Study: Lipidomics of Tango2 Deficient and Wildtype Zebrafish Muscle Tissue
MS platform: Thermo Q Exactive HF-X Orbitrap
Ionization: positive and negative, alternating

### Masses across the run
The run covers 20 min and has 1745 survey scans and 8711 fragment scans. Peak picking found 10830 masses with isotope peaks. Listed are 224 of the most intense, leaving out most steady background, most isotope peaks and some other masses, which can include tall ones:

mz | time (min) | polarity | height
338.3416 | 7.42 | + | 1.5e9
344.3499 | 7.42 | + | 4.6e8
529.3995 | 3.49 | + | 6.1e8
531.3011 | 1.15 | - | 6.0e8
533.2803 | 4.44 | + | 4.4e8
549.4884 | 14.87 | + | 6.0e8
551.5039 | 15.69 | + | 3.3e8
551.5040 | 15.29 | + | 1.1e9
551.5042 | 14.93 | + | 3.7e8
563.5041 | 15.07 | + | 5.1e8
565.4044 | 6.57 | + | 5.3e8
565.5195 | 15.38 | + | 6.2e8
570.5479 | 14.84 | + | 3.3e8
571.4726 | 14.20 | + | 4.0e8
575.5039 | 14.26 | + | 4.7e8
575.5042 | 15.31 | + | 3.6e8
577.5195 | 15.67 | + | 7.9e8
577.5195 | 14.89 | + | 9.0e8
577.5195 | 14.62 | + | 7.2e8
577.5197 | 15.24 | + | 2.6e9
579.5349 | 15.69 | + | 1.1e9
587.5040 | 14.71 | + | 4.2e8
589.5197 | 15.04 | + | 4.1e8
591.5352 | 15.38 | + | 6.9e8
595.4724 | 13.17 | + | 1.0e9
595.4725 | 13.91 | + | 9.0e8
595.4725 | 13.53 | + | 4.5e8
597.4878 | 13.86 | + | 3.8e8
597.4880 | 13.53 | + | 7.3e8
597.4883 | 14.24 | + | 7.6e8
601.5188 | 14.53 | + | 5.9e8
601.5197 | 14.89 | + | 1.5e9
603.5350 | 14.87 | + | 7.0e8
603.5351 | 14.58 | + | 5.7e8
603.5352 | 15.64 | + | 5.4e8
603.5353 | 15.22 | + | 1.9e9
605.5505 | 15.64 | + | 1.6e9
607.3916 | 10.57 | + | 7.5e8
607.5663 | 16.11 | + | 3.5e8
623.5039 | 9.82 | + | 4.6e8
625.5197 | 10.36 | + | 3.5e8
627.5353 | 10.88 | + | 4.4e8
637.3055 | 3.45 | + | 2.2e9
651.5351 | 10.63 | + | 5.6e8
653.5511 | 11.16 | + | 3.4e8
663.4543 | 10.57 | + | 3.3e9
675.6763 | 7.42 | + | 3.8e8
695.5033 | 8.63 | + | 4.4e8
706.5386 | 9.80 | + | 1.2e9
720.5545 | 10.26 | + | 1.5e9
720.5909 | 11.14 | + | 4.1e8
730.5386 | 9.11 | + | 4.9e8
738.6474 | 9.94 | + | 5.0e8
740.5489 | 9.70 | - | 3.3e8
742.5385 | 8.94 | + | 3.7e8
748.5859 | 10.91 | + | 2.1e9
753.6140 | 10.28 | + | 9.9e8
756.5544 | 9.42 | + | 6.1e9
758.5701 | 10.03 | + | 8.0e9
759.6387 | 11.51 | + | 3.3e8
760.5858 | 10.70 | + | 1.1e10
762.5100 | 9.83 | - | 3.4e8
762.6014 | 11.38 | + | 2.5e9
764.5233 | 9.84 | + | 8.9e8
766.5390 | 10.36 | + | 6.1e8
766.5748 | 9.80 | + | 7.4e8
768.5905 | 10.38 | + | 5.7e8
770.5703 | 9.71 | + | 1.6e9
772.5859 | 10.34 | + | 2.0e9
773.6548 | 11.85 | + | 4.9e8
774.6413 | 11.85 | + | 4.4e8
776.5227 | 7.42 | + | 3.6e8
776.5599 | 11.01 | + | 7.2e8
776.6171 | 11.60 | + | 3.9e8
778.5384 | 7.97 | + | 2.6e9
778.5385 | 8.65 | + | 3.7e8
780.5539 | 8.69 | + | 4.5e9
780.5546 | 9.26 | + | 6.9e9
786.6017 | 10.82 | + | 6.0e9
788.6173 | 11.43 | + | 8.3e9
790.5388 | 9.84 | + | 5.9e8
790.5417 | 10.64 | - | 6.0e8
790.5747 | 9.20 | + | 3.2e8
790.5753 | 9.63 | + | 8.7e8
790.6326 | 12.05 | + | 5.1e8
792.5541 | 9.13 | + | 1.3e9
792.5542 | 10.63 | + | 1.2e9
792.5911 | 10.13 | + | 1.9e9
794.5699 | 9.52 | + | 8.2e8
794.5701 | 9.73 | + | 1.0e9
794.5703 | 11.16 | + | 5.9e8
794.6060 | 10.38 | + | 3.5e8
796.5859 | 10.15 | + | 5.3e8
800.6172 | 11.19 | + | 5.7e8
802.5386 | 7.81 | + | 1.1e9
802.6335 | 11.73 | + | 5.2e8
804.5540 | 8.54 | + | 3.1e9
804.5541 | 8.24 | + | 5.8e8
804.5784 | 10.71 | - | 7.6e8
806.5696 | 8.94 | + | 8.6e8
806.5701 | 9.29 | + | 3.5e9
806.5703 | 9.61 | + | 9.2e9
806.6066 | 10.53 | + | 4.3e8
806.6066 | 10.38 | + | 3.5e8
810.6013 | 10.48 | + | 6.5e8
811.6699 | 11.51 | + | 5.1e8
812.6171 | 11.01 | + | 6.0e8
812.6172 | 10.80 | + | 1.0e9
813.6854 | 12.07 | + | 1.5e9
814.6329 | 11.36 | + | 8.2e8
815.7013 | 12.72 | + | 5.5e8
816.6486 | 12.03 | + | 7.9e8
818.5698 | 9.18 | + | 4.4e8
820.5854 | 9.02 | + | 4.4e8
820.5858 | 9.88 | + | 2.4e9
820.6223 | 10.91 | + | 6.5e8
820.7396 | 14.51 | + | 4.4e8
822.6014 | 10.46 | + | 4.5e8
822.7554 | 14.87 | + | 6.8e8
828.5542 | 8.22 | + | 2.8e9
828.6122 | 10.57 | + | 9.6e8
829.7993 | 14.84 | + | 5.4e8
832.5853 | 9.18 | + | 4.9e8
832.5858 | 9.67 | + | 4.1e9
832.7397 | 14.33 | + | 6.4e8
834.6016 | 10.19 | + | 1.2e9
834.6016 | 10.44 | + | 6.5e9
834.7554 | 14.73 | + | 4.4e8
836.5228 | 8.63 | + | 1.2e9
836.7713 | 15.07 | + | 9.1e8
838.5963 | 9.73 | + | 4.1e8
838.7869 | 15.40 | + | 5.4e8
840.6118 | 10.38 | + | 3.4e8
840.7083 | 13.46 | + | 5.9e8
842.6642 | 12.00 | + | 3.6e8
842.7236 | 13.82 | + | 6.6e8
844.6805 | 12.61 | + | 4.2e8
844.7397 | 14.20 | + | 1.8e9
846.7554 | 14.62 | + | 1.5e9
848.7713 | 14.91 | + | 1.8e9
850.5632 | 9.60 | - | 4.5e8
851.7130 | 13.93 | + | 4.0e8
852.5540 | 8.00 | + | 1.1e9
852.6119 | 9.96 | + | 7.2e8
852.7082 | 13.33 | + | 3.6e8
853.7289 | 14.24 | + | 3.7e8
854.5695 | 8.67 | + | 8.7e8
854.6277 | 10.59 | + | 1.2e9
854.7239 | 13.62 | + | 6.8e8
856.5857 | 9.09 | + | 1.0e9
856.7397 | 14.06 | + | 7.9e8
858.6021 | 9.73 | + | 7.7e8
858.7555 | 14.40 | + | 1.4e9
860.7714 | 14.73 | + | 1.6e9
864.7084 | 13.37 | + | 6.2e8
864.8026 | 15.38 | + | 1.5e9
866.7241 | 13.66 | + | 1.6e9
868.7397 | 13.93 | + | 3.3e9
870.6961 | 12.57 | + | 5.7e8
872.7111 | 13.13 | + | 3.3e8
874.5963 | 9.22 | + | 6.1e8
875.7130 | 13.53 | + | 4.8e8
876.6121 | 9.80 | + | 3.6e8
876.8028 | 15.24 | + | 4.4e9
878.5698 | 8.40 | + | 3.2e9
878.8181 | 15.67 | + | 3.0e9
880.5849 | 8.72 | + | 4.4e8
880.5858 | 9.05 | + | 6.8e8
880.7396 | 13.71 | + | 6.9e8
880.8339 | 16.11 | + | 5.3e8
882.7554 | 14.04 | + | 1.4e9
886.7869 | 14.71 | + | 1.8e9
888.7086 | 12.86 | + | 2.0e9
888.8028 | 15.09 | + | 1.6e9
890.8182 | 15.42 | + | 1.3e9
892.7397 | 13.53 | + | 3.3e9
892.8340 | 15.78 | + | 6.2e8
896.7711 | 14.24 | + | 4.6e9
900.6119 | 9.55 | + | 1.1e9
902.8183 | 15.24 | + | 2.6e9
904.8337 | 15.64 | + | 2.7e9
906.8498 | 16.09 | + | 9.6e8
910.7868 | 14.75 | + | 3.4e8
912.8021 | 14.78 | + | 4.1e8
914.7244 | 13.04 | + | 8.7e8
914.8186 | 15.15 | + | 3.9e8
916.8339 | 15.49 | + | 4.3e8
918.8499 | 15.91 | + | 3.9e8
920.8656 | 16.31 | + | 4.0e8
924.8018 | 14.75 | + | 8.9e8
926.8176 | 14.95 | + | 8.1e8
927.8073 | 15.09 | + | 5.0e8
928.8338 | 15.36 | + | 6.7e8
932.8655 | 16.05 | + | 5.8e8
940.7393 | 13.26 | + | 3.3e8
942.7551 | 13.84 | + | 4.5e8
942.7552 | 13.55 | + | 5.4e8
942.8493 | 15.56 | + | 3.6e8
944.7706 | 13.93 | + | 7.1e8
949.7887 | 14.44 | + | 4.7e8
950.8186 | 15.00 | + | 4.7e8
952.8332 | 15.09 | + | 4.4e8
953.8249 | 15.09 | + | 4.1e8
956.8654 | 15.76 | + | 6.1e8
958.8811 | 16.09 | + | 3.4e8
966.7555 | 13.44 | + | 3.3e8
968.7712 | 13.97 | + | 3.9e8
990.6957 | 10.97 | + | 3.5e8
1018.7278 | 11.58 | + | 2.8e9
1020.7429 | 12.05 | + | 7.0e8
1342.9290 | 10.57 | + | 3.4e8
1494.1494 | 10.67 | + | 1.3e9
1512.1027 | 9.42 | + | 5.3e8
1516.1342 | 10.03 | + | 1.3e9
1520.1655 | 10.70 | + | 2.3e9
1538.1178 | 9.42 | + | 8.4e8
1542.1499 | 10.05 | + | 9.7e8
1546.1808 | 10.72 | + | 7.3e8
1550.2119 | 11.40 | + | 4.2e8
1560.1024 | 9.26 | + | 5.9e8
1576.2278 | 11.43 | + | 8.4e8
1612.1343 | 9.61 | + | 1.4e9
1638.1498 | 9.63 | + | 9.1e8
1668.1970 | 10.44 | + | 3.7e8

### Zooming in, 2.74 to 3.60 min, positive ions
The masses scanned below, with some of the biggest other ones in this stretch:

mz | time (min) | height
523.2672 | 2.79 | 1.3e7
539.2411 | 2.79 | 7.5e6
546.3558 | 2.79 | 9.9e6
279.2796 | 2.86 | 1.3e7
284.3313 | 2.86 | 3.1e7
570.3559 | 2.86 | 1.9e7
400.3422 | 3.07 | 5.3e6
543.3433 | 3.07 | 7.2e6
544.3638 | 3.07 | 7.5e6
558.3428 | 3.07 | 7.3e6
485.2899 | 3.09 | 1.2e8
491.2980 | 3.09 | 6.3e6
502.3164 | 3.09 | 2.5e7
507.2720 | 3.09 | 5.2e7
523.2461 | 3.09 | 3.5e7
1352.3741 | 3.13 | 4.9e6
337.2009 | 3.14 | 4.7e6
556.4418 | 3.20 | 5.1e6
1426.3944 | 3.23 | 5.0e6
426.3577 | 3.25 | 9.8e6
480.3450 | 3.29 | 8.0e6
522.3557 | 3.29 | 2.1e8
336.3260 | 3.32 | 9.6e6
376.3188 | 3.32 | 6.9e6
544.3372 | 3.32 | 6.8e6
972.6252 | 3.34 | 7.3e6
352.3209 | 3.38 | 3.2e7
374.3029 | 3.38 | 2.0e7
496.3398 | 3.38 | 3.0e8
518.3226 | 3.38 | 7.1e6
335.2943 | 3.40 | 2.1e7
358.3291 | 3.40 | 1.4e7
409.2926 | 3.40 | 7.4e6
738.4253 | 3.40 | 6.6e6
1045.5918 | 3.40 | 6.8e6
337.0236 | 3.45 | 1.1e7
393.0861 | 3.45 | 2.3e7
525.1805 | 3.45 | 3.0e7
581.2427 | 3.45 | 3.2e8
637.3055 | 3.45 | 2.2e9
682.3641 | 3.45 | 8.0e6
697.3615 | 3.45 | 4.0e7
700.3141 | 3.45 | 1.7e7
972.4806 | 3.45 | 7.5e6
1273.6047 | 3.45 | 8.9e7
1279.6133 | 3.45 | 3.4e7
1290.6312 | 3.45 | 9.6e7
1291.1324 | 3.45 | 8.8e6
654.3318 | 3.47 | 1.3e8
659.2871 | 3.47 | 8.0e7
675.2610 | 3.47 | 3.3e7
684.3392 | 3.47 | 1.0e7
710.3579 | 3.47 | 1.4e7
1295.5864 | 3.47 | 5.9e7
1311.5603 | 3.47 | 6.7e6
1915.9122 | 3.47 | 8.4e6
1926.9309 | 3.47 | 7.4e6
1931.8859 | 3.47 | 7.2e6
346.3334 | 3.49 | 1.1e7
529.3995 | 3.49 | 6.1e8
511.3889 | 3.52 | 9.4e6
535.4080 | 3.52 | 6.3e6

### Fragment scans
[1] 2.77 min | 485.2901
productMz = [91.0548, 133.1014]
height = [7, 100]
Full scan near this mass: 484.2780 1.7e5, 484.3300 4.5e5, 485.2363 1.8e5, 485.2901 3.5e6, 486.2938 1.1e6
[M+H]+ of C29H40O6; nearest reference CCCc1ccc(C2OC(C(O)CO)C3OC(c4ccc(CCC)cc4)OC(CCC)C3O2)cc1, or a close isomer.
Fragment ions: 133.1014 = C10H13+; 91.0548 = C7H7+

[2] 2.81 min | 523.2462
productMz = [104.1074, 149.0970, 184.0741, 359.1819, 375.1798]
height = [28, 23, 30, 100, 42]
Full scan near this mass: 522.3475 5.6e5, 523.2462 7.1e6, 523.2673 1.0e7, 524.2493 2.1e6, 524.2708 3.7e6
Elutes with scan 1, and together they fit one molecule, C29H40O6, as [M+H]+ there and [M+K]+ here. That would make the ion C29H40KO6+.

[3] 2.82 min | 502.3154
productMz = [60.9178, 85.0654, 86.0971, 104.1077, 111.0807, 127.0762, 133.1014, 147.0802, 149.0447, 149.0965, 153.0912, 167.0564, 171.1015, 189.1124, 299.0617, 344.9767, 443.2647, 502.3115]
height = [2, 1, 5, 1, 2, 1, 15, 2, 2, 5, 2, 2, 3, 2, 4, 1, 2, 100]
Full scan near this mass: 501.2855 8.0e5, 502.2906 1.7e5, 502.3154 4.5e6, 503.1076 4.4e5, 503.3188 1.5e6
Appears at about the same time as scan 1, and together they fit one molecule, C29H40O6, as [M+H]+ there and [M+NH4]+ here. Without that clue: Fragments with one fitting formula: 149.0965 C10H13O+, 133.1014 C10H13+, 127.0762 C7H11O2+, 111.0807 C7H11O+, 104.1077 C5H14NO+, 86.0971 C5H12N+, 85.0654 C5H9O+.

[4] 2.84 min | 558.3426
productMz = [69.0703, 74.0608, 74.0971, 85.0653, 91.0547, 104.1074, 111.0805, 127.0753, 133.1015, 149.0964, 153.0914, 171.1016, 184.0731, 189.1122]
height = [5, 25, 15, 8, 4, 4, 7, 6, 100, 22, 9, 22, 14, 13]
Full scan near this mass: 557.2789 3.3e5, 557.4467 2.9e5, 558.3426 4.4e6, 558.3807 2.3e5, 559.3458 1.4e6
Fragments with one fitting formula: 149.0964 C10H13O+, 133.1015 C10H13+, 111.0805 C7H11O+, 85.0653 C5H9O+, 74.0971 C4H12N+, 74.0608 C3H8NO+.

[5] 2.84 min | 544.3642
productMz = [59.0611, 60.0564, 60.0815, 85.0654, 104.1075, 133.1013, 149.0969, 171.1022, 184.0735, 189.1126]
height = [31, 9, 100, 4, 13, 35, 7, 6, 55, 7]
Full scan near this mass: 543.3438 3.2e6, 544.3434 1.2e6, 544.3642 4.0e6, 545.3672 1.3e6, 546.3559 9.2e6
Fragments with one fitting formula: 171.1022 C9H15O3+, 149.0969 C10H13O+, 133.1013 C10H13+, 104.1075 C5H14NO+, 60.0815 C3H10N+, 59.0611 C2H7N2+.

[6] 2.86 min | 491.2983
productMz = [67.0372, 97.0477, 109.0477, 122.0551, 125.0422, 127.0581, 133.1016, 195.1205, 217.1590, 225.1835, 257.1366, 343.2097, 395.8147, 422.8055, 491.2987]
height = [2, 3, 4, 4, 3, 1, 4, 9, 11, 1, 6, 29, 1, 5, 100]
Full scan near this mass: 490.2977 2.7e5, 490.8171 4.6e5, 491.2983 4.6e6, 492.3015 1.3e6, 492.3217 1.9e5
Candidate ion formulas, none certain: C32H43O2S+, score 0.12. Fragments with one fitting formula: 133.1016 C10H13+.

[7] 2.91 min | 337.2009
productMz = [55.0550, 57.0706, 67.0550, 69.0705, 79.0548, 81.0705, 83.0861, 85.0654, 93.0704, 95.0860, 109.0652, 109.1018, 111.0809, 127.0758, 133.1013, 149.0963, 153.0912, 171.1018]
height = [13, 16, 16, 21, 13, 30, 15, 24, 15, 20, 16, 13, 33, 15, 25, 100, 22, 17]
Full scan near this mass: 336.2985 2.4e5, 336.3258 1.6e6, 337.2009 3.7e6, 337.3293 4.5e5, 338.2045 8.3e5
Ion formula C19H29O5+; adduct and structure open. Possibly formed in the source. (p = 0.99).
Fragment ions: 171.1018 = C9H15O3+ (C10H14O2 lost); 153.0912 = C9H13O2+ (C10H16O3 lost); 149.0963 = C10H13O+ (C9H16O4 lost); 133.1013 = C10H13+; 127.0758 = C7H11O2+; 111.0809 = C7H11O+; 109.1018 = C8H13+; 109.0652 = C7H9O+; 95.0860 = C7H11+; 93.0704 = C7H9+; 85.0654 = C5H9O+; 83.0861 = C6H11+; 81.0705 = C6H9+; 79.0548 = C6H7+; 69.0705 = C5H9+; 67.0550 = C5H7+; 57.0706 = C4H9+; 55.0550 = C4H7+

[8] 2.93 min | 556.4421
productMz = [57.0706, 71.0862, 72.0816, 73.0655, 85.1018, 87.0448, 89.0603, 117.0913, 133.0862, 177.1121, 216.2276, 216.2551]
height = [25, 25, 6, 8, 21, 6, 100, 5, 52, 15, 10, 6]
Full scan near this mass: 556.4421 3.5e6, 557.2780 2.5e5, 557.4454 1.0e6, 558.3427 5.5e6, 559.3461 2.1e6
[M+NH4]+ of C28H58O9; probably Octaethylene glycol monododecyl ether, CCCCCCCCCCCCOCCOCCOCCOCCOCCOCCOCCOCCO or a near isomer. (p = 0.74).
Fragment ions: 177.1121 = C8H17O4+; 133.0862 = C6H13O3+; 117.0913 = C6H13O2+; 89.0603 = C4H9O2+; 87.0448 = C4H7O2+; 85.1018 = C6H13+; 73.0655 = C4H9O+; 71.0862 = C5H11+; 57.0706 = C4H9+

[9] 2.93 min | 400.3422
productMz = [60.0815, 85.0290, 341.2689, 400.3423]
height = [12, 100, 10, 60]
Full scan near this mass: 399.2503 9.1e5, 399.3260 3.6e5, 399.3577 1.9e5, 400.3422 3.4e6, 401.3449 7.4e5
Ion formula C23H46NO4+; adduct and structure open. (p = 1.00). Likely class: Fatty Acyls.
Fragment ions: 400.3423 = precursor; 85.0290 = C4H5O2+; 60.0815 = C3H10N+

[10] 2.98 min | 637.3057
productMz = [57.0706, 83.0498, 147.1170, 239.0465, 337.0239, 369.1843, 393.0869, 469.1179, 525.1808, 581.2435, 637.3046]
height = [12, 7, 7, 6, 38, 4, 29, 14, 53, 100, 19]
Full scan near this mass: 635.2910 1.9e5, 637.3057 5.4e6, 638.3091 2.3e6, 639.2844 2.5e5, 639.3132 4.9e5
[M+H]+ of C33H50O8P2; a weak lead is CC(C)(C)c1ccc(OP2(=O)OCC3(CO2)COP(=O)(Oc2ccc(C(C)(C)C)cc2C(C)(C)C)OC3)c(C(C)(C)C)c1 or something close to it. (p = 0.50). Likely class: Organic phosphoric acids and derivatives.
Structure candidates for C33H50O8P2 [M+H]+, most likely first: CC(C)(C)c1ccc(OP2(=O)OCC3(CO2)COP(=O)(Oc2ccc(C(C)(C)C)cc2C(C)(C)C)OC3)c(C(C)(C)C)c1 0.46; none of these 0.54
Fragment ions: 637.3046 = precursor; 581.2435 = C29H43O8P2+ (C4H8 lost); 525.1808 = C25H35O8P2+ (C8H16 lost); 469.1179 = C21H27O8P2+ (C12H24 lost); 393.0869 = C15H23O8P2+; 369.1843 = C19H30O5P+; 147.1170 = C11H15+; 83.0498 = C5H7O+; 57.0706 = C4H9+

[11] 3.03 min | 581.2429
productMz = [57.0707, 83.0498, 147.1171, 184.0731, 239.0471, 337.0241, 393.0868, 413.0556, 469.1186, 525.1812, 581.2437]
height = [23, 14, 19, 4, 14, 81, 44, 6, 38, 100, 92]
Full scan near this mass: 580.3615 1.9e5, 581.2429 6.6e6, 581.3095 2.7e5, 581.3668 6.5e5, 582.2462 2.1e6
Appears at about the same time as scan 10, which has this ion among its fragments, so it may be a piece broken off in the ion source. From this scan alone: Neutral losses: C4H8 to 525.1812. Fragments with one fitting formula: 147.1171 C11H15+, 83.0498 C5H7O+, 57.0707 C4H9+.

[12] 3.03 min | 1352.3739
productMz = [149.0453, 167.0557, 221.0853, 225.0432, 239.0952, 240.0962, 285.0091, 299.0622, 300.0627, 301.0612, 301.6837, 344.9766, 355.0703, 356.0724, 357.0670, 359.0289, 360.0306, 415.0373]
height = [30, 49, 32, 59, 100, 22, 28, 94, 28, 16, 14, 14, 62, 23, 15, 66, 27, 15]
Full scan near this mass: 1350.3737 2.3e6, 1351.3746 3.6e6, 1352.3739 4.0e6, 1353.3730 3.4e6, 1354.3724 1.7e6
Likely siloxane background ion. (p = 0.95)

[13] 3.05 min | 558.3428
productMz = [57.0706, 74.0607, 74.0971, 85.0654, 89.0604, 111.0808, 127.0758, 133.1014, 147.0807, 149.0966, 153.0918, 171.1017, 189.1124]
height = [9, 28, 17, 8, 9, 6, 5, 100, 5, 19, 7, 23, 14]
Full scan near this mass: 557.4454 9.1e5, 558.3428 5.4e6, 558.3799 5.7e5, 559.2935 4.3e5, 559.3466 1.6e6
Formula only (level 4): ion C32H48NO7+; adduct uncertain.
Fragment ions: 189.1124 = C9H17O4+; 171.1017 = C9H15O3+; 153.0918 = C9H13O2+; 149.0966 = C10H13O+; 147.0807 = C10H11O+; 133.1014 = C10H13+; 127.0758 = C7H11O2+; 111.0808 = C7H11O+; 85.0654 = C5H9O+; 74.0971 = C4H12N+; 74.0607 = C3H8NO+; 57.0706 = C4H9+

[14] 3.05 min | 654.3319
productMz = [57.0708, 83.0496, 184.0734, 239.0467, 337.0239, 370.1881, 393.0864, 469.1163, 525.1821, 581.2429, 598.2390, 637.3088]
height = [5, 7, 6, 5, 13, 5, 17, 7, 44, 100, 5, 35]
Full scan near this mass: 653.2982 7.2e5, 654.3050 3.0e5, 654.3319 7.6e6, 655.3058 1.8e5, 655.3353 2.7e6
Elutes with scan 10, and together they fit one molecule, C33H50O8P2, as [M+H]+ there and [M+NH4]+ here. That would make the ion C33H54NO8P2+.

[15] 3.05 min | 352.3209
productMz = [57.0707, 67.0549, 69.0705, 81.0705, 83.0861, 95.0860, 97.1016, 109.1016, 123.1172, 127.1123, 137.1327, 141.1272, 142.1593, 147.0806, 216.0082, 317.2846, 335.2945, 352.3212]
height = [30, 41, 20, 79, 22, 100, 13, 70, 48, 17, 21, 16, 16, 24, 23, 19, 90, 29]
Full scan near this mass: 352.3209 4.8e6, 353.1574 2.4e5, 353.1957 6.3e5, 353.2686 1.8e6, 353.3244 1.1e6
A weak lead: FA 22:3, C22H38O2, [M+NH4]+. (p = 0.50).
Fragment ions: 352.3212 = precursor; 317.2846 = C22H37O+ (H2O + NH3 lost); 147.0806 = C10H11O+; 141.1272 = C9H17O+; 137.1327 = C10H17+; 127.1123 = C8H15O+; 123.1172 = C9H15+; 109.1016 = C8H13+; 97.1016 = C7H13+; 95.0860 = C7H11+; 83.0861 = C6H11+; 81.0705 = C6H9+; 69.0705 = C5H9+; 67.0549 = C5H7+; 57.0707 = C4H9+

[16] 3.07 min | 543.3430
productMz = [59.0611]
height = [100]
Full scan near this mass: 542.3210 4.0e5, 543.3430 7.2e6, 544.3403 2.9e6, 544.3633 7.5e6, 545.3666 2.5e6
Best ion formula, uncertain: C31H47N2O6+. This ion alone may not settle the call. (p = 0.68).
Fragment ions: 59.0611 = C2H7N2+

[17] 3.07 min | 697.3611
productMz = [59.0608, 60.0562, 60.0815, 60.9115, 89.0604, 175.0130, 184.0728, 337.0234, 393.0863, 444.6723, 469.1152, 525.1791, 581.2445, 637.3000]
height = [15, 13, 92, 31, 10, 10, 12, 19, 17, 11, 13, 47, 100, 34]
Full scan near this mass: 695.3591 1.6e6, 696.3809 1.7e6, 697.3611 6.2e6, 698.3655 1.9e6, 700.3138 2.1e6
Fragments with one fitting formula: 89.0604 C4H9O2+, 60.0815 C3H10N+, 59.0608 C2H7N2+.

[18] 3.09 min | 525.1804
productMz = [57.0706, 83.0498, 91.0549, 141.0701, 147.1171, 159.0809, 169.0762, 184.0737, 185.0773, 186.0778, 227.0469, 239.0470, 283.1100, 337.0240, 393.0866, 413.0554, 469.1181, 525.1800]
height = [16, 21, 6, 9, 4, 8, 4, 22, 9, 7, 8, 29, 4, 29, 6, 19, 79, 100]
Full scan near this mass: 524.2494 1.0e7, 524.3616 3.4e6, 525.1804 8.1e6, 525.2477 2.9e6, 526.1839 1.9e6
Elutes with scan 10, which has this ion among its fragments, so it may be a piece broken off in the ion source. From this scan alone: Likely formula C25H34O8P2 ([M+H]+, ion C25H35O8P2+). (p = 0.80).
Structure candidates for C25H34O8P2 [M+H]+, most likely first: CC(C)(C)c1ccc(OP2(=O)OCC3(CO2)COP(=O)(Oc2ccc(C(C)(C)C)cc2)OC3)cc1 (in silico) 0.09; CC(C)(C)c1ccccc1OP1(=O)OCC2(CO1)COP(=O)(Oc1ccccc1C(C)(C)C)OC2 (in silico) 0.04; none of these 0.87
Fragment ions: 525.1800 = precursor; 469.1181 = C21H27O8P2+ (C4H8 lost); 413.0554 = C17H19O8P2+ (C8H16 lost); 393.0866 = C15H23O8P2+ (C10H12 lost); 337.0240 = C11H15O8P2+ (C14H20 lost); 283.1100 = C14H20O4P+; 239.0470 = C11H12O4P+; 227.0469 = C10H12O4P+; 159.0809 = C11H11O+; 147.1171 = C11H15+; 141.0701 = C11H9+; 91.0549 = C7H7+; 83.0498 = C5H7O+; 57.0706 = C4H9+

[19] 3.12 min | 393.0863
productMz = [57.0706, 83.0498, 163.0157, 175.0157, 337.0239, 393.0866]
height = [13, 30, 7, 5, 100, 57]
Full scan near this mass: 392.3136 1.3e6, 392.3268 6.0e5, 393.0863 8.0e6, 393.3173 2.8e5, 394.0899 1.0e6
Comes out with scan 10, which has this ion among its fragments, so it may be a piece formed before the scan. Going by this scan only: Neutral losses: C4H8 to 337.0239. Fragments with one fitting formula: 83.0498 C5H7O+, 57.0706 C4H9+.

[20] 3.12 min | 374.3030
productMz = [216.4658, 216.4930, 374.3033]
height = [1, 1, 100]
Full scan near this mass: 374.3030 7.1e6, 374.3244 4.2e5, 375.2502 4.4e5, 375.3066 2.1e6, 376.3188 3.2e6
Ion formula C22H41NNaO2+; adduct and structure open. This ion alone may not settle the call.

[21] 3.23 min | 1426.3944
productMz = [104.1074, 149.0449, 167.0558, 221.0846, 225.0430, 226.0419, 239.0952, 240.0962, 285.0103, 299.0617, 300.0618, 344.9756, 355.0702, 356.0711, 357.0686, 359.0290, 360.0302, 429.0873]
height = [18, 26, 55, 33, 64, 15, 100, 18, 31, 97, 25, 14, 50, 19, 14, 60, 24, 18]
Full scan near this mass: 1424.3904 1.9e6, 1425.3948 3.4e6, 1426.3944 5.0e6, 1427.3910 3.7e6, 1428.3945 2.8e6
Fragments with one fitting formula: 149.0449 C5H9O5+, 104.1074 C5H14NO+.

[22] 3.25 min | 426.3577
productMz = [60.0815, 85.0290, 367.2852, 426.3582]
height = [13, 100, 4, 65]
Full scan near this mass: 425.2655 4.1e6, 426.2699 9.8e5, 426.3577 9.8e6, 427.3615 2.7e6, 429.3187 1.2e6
Ion formula C25H48NO4+; adduct and structure open. (p = 1.00). Likely class: Fatty Acyls.
Fragment ions: 426.3582 = precursor; 367.2852 = C22H39O4+ (C3H9N lost); 85.0290 = C4H5O2+; 60.0815 = C3H10N+

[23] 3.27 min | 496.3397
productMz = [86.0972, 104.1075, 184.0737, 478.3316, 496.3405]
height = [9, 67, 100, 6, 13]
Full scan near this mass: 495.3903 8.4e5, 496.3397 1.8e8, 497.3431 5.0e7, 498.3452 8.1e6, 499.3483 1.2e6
[M+H]+ of LPC 16:0, C24H50NO7P (rule-based lipid annotation).
Fragment ions: 496.3405 = precursor; 478.3316 = C24H49NO6P+ (H2O lost); 184.0737 = C5H15NO4P+; 104.1075 = C5H14NO+; 86.0972 = C5H12N+

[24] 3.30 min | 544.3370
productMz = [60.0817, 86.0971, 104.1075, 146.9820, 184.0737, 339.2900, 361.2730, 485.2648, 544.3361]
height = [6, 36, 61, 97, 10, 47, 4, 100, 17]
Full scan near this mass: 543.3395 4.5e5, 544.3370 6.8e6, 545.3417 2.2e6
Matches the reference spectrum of LPC 18:1: C26H52NO7P, ion [M+Na]+.
Fragment ions: 544.3361 = precursor; 485.2648 = C23H43NaO7P+ (C3H9N lost); 339.2900 = C21H39O3+; 146.9820 = C2H5NaO4P+; 104.1075 = C5H14NO+; 86.0971 = C5H12N+

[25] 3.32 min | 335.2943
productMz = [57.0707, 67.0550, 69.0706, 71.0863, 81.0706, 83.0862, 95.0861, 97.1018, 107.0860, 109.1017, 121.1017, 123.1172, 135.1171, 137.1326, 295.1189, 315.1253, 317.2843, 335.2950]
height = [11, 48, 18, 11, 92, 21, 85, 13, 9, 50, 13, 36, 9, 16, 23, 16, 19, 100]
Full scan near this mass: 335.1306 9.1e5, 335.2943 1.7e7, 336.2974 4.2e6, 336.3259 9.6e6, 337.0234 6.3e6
This mass peaks at the same time as that of scan 15, and the two masses fit one molecule, C22H38O2, as [M+NH4]+ there and [M+H]+ here. So this ion is probably C22H39O2+.
Fragment ions: 335.2950 = precursor; 317.2843 = C22H37O+ (H2O lost); 137.1326 = C10H17+ (C12H22O2 lost); 135.1171 = C10H15+; 123.1172 = C9H15+; 121.1017 = C9H13+; 109.1017 = C8H13+; 107.0860 = C8H11+; 97.1018 = C7H13+; 95.0861 = C7H11+; 83.0862 = C6H11+; 81.0706 = C6H9+; 69.0706 = C5H9+; 67.0550 = C5H7+; 57.0707 = C4H9+

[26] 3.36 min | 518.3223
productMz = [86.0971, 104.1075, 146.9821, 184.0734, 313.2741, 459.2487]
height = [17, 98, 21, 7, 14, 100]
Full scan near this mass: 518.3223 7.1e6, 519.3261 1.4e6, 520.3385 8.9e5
Comes out with scan 23, and the two masses fit one molecule, C24H50NO7P, as [M+H]+ there and [M+Na]+ here. LPC 16:0, C24H50NO7P, [M+Na]+ (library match). Branching and the place of the chain on the backbone are not determined.
Fragment ions: 459.2487 = C21H41NaO7P+ (C3H9N lost); 313.2741 = C19H37O3+; 146.9821 = C2H5NaO4P+; 104.1075 = C5H14NO+; 86.0971 = C5H12N+

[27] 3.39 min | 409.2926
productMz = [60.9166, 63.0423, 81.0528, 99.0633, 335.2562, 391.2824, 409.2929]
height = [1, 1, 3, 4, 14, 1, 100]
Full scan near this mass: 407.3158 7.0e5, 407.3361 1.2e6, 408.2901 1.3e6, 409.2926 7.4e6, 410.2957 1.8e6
Candidate ion formulas, none certain: C22H42NaO5+, score 0.10.

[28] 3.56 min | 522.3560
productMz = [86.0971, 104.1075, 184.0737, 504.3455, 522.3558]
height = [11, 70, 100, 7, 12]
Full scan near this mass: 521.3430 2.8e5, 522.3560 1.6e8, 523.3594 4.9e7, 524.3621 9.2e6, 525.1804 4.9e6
This mass peaks at the same time as that of scan 24, and together they fit one molecule, C26H52NO7P, as [M+Na]+ there and [M+H]+ here. Fragments are those of a lysophosphatidylcholine. Mass fits LPC 18:1, C26H52NO7P, as [M+H]+.
Fragment ions: 522.3558 = precursor; 504.3455 = C26H51NO6P+ (H2O lost); 184.0737 = C5H15NO4P+; 104.1075 = C5H14NO+; 86.0971 = C5H12N+

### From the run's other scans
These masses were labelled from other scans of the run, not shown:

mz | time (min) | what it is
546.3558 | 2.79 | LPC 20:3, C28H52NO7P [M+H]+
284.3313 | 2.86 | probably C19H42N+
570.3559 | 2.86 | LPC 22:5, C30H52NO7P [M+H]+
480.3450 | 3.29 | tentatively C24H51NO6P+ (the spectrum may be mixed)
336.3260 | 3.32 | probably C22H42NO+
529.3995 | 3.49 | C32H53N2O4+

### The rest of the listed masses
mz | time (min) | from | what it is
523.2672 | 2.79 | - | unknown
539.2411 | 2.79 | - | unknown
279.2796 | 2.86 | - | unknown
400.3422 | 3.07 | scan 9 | C23H46NO4+
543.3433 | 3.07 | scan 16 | tentatively C31H47N2O6+
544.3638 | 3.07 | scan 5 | unknown
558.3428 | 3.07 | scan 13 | C32H48NO7+
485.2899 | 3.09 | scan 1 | tentatively CCCc1ccc(C2OC(C(O)CO)C3OC(c4ccc(CCC)cc4)OC(CCC)C3O2)cc1 or an isomer, C29H40O6 [M+H]+
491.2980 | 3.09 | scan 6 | unknown
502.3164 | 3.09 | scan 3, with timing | probably [M+NH4]+ of the molecule that gives 485.2899 (C29H40O6)
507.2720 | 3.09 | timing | probably [M+Na]+ of the molecule that gives 485.2899 (C29H40O6)
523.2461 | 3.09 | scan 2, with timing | probably [M+K]+ of the molecule that gives 485.2899 (C29H40O6)
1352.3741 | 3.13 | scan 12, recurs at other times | probably a siloxane background ion (perhaps background, or a peak's tail)
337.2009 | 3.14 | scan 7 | C19H29O5+
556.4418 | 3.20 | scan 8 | likely Octaethylene glycol monododecyl ether or an isomer, C28H58O9 [M+NH4]+, usually a lab contaminant
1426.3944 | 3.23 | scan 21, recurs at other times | unknown (perhaps background, or a peak's tail)
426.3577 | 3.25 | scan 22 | C25H48NO4+
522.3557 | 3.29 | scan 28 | LPC 18:1, C26H52NO7P [M+H]+
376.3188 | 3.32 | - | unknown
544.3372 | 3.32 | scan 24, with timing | probably [M+Na]+ of the molecule that gives 522.3557 (LPC 18:1)
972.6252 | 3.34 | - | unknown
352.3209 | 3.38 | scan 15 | tentatively FA 22:3, C22H38O2 [M+NH4]+
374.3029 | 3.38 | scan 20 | probably C22H41NNaO2+
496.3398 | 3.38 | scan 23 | LPC 16:0, C24H50NO7P [M+H]+
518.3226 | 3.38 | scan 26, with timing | probably [M+Na]+ of the molecule that gives 496.3398 (LPC 16:0)
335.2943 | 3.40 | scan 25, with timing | probably [M+H]+ of the molecule that gives 352.3209 (tentatively FA 22:3)
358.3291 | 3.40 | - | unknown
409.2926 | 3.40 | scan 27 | unknown
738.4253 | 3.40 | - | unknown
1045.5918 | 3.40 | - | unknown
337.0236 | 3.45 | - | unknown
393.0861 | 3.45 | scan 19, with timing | probably an in-source fragment of the molecule that gives 637.3055 (C33H50O8P2), usually a lab contaminant
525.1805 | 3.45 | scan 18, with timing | C25H35O8P2+, probably an in-source fragment of the molecule that gives 637.3055 (C33H50O8P2), usually a lab contaminant
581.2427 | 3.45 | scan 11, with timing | probably an in-source fragment of the molecule that gives 637.3055 (C33H50O8P2), usually a lab contaminant
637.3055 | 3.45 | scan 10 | tentatively CC(C)(C)c1ccc(OP2(=O)OCC3(CO2)COP(=O)(Oc2ccc(C(C)(C)C)cc2C(C)(C)C)OC3)c(C(C)(C)C)c1 or an isomer, C33H50O8P2 [M+H]+, usually a lab contaminant
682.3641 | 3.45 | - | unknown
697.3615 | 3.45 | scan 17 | unknown
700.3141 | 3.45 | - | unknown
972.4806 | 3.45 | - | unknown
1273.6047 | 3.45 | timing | probably [2M+H]+ of the molecule that gives 637.3055 (C33H50O8P2), usually a lab contaminant
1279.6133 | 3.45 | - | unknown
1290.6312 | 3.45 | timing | probably [2M+NH4]+ of the molecule that gives 637.3055 (C33H50O8P2), usually a lab contaminant
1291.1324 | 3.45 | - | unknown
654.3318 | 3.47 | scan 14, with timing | probably [M+NH4]+ of the molecule that gives 637.3055 (C33H50O8P2), usually a lab contaminant
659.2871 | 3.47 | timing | probably [M+Na]+ of the molecule that gives 637.3055 (C33H50O8P2), usually a lab contaminant
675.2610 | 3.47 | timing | probably [M+K]+ of the molecule that gives 637.3055 (C33H50O8P2), usually a lab contaminant
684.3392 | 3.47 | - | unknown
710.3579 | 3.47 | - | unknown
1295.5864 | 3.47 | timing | probably [2M+Na]+ of the molecule that gives 637.3055 (C33H50O8P2), usually a lab contaminant
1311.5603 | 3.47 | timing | probably [2M+K]+ of the molecule that gives 637.3055 (C33H50O8P2), usually a lab contaminant
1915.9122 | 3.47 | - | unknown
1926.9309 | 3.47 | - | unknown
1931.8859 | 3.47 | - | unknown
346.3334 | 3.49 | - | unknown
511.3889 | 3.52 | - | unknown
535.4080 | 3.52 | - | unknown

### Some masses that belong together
- At 3.09 min, 4 masses probably come from one molecule, tentatively CCCc1ccc(C2OC(C(O)CO)C3OC(c4ccc(CCC)cc4)OC(CCC)C3O2)cc1 or an isomer (C29H40O6): 485.2899 [M+H]+, 507.2720 [M+Na]+, 502.3164 [M+NH4]+ and 523.2461 [M+K]+.
- At 3.29 min, 2 masses probably come from one molecule, LPC 18:1 (C26H52NO7P): 522.3557 [M+H]+ and 544.3372 [M+Na]+.
- At 3.38 min, 2 masses probably come from one molecule, LPC 16:0 (C24H50NO7P): 496.3398 [M+H]+ and 518.3226 [M+Na]+.
- At 3.38 min, 2 masses probably come from one molecule, tentatively FA 22:3 (C22H38O2): 352.3209 [M+NH4]+ and 335.2943 [M+H]+.
- At 3.45 min, 11 masses probably come from one molecule, tentatively CC(C)(C)c1ccc(OP2(=O)OCC3(CO2)COP(=O)(Oc2ccc(C(C)(C)C)cc2C(C)(C)C)OC3)c(C(C)(C)C)c1 or an isomer (C33H50O8P2), usually a lab contaminant: 637.3055 [M+H]+, 659.2871 [M+Na]+, 654.3318 [M+NH4]+, 675.2610 [M+K]+, 1273.6047 [2M+H]+, 1295.5864 [2M+Na]+, 1290.6312 [2M+NH4]+, 1311.5603 [2M+K]+, 393.0861 fragment, 525.1805 fragment and 581.2427 fragment.